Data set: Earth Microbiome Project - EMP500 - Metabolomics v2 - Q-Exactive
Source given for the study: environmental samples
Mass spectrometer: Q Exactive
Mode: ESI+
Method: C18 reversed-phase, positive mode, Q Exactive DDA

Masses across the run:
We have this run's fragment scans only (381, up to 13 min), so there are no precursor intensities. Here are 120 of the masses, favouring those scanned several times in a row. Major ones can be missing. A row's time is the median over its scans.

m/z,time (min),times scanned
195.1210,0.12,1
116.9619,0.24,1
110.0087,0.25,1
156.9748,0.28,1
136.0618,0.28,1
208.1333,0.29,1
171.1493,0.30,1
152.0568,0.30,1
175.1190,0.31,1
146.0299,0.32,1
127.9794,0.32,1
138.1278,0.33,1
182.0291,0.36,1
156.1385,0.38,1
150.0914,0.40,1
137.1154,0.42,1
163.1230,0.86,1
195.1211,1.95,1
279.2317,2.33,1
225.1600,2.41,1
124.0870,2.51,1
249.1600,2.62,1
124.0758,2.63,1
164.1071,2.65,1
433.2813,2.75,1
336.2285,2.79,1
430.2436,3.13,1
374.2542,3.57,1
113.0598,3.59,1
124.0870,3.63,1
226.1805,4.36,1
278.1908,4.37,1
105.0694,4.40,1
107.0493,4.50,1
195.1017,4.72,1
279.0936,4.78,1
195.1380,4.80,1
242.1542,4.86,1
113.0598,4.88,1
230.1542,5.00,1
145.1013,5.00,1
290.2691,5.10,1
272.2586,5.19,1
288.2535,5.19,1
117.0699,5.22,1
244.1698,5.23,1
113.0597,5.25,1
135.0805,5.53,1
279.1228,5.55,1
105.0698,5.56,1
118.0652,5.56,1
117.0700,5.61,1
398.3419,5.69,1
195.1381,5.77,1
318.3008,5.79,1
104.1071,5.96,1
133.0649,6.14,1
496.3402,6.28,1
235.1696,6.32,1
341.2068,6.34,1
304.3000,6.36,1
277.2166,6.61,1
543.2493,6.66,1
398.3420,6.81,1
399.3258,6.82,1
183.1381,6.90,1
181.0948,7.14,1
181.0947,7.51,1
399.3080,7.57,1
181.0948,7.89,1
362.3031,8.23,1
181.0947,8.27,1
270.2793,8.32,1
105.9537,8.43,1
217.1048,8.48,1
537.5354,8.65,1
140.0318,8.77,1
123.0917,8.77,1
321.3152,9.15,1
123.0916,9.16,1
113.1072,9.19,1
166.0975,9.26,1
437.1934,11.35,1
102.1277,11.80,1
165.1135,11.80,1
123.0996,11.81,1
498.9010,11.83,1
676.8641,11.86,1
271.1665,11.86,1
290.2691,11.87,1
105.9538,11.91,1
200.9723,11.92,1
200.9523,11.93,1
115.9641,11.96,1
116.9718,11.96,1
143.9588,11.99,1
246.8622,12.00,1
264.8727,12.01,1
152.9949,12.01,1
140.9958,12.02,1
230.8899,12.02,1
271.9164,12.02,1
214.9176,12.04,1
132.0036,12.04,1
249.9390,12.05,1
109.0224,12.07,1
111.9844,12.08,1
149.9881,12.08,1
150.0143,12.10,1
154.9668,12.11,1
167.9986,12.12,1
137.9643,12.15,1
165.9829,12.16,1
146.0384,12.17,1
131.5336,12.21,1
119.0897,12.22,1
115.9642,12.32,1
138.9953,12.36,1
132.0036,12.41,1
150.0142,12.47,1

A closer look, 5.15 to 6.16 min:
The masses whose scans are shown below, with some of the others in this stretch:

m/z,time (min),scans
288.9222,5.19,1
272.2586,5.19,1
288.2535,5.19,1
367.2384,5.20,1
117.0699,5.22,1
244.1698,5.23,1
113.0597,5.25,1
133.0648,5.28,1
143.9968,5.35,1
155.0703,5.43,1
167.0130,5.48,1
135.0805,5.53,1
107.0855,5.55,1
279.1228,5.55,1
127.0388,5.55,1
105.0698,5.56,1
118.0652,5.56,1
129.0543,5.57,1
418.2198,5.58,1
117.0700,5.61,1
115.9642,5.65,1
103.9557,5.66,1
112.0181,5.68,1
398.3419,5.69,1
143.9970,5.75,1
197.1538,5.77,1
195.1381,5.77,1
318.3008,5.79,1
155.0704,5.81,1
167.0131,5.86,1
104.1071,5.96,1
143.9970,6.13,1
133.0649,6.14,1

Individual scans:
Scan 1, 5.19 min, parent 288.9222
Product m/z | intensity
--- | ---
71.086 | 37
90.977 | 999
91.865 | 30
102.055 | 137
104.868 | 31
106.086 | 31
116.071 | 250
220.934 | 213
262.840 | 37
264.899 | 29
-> Likely inorganic or metal-containing ion. This scan alone may not settle the call.

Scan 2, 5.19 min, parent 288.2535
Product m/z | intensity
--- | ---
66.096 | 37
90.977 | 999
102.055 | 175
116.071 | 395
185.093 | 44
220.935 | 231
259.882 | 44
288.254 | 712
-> Best ion formula, uncertain: C16H34NO3+. This scan alone may not settle the call.

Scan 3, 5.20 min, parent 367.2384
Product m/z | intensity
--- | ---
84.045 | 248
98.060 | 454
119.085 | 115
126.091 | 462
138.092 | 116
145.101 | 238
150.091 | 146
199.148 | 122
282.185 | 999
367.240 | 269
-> Best ion formula, uncertain: C23H31N2O2+.
Annotated peaks:
  84.045 C4H6NO+
  98.060 C5H8NO+
  119.085 C9H11+
  126.091 C7H12NO+
  138.092 C8H12NO+
  145.101 C11H13+
  150.091 C9H12NO+
  199.148 C15H19+ loss of C8H12N2O2
  282.185 C19H24NO+ loss of C4H7NO
  367.240 C23H31N2O2+ precursor

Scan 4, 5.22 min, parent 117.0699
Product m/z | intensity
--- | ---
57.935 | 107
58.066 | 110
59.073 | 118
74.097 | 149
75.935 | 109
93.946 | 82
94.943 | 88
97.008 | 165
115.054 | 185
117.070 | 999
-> Ion formula C9H9+; adduct and structure open.

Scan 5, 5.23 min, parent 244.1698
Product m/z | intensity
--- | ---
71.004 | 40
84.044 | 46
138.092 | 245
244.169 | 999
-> Likely formula C16H21NO ([M+H]+, ion C16H22NO+).
Annotated peaks:
  84.044 C4H6NO+ loss of C12H16
  138.092 C8H12NO+ loss of C8H10
  244.169 C16H22NO+ precursor

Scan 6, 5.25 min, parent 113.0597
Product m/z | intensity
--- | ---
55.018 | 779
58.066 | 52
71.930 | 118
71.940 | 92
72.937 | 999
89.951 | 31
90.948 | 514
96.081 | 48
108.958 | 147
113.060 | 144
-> Ion formula C6H9O2+; adduct and structure open. This scan alone may not settle the call. Much of the strong signal is not assigned to this ion.

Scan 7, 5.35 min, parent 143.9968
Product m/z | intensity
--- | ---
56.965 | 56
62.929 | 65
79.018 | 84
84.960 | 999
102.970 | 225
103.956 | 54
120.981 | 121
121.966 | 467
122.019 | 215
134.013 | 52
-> Likely inorganic or metal-containing ion.

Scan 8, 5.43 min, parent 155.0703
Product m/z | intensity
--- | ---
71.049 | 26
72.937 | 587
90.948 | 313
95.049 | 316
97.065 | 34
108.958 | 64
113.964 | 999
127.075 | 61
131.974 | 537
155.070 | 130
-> Ion formula C8H11O3+; adduct and structure open. Much of the strong signal is not assigned to this ion.

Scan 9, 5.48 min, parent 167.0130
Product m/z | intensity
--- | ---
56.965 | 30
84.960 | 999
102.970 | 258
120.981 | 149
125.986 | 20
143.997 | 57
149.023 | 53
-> Likely inorganic or metal-containing ion.

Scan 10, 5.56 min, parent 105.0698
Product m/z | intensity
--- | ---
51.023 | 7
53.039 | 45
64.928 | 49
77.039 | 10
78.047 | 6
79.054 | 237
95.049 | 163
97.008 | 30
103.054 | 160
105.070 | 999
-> Ion formula C8H9+; adduct and structure open.

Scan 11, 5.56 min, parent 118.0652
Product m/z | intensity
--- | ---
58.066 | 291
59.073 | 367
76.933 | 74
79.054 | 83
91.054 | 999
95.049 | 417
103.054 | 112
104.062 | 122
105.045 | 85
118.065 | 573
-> Ion formula C8H8N+; adduct and structure open.

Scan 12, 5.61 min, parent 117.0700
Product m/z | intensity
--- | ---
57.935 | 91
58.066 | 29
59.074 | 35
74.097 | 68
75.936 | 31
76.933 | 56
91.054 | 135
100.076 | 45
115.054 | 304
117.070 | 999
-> Ion formula C9H9+; adduct and structure open.

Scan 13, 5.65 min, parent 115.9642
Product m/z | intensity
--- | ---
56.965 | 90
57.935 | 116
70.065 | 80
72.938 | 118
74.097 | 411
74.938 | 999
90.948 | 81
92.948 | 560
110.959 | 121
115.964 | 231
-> Likely inorganic or metal-containing ion.

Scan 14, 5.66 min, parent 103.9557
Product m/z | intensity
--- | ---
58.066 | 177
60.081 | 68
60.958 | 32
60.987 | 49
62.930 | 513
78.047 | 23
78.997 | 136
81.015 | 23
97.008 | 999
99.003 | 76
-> Formula: undetermined. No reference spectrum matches.

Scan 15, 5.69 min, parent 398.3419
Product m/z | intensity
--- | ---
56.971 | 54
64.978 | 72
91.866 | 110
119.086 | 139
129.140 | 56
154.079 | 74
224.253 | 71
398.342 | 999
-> Ion formula C27H44NO+; adduct and structure open.

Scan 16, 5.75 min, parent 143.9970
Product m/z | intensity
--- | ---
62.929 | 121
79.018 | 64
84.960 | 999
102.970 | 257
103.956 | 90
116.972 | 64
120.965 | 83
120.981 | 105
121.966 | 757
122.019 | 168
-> Likely inorganic or metal-containing ion.

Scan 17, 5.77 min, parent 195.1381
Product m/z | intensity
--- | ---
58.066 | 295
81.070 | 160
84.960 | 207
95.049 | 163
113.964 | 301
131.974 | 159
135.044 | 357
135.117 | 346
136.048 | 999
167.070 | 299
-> Best ion formula, uncertain: C12H19O2+. Much of the strong signal is not assigned to this ion.

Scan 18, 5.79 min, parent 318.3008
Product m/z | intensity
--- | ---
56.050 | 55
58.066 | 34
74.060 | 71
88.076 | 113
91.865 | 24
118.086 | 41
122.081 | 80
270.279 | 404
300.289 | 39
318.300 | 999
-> Tentatively N,N-bis(2-hydroxyethyl)tetradecan-1-amine oxide, CCCCCCCCCCCCCC[N+]([O-])(CCO)CCO or a related isomer (C18H39NO3, [M+H]+). Class: Organonitrogen compounds.
Annotated peaks:
  56.050 C3H6N+
  58.066 C3H8N+
  74.060 C3H8NO+
  88.076 C4H10NO+
  118.086 C5H12NO2+
  122.081 C4H12NO3+ loss of C14H28
  270.279 C17H36NO+ loss of CH4O2
  300.289 C18H38NO2+ loss of H2O
  318.300 C18H40NO3+ precursor

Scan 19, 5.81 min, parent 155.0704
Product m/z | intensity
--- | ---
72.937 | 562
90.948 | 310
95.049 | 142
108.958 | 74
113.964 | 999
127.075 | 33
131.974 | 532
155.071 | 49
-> Ion formula C8H11O3+; adduct and structure open. Much of the strong signal is not assigned to this ion.

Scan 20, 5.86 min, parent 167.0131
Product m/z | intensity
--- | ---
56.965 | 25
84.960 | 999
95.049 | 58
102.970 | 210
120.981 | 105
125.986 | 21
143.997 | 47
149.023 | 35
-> Likely inorganic or metal-containing ion.

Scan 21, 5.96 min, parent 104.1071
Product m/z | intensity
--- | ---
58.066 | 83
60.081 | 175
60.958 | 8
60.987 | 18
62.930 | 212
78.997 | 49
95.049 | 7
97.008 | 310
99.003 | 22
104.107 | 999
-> Ion formula C5H14NO+; adduct and structure open.

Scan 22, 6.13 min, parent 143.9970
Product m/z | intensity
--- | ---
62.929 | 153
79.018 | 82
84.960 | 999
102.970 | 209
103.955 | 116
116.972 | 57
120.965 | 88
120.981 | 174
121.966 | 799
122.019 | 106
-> Likely inorganic or metal-containing ion.

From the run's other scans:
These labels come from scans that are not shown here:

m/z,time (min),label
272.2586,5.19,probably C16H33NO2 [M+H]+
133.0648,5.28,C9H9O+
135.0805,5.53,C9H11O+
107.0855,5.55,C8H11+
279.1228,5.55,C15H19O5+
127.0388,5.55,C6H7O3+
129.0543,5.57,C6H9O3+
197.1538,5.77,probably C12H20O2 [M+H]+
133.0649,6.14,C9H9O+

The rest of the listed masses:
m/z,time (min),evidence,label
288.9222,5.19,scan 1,probably an inorganic or metal-containing ion
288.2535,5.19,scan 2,tentatively C16H34NO3+
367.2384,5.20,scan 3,tentatively C23H31N2O2+
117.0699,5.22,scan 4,probably C9H9+
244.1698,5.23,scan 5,probably C16H21NO [M+H]+
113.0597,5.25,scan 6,probably C6H9O2+ (the spectrum may be mixed)
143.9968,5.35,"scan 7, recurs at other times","probably an inorganic or metal-containing ion (perhaps background, or a peak's tail)"
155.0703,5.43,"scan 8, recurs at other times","probably C8H11O3+ (the spectrum may be mixed) (perhaps background, or a peak's tail)"
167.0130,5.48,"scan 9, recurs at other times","probably an inorganic or metal-containing ion (perhaps background, or a peak's tail)"
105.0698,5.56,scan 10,probably C8H9+
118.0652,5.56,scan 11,probably C8H8N+
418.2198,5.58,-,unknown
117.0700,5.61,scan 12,probably C9H9+
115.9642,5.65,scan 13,probably an inorganic or metal-containing ion
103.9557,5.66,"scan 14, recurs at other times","unknown (perhaps background, or a peak's tail)"
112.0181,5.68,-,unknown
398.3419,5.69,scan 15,probably C27H44NO+
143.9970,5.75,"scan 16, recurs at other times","probably an inorganic or metal-containing ion (perhaps background, or a peak's tail)"
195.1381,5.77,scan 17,tentatively C12H19O2+ (the spectrum may be mixed)
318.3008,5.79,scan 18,"tentatively N,N-bis(2-hydroxyethyl)tetradecan-1-amine oxide or an isomer, C18H39NO3 [M+H]+, usually a lab contaminant"
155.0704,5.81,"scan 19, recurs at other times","probably C8H11O3+ (the spectrum may be mixed) (perhaps background, or a peak's tail)"
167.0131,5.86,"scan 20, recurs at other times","probably an inorganic or metal-containing ion (perhaps background, or a peak's tail)"
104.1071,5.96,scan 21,probably C5H14NO+
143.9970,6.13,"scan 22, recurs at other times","probably an inorganic or metal-containing ion (perhaps background, or a peak's tail)"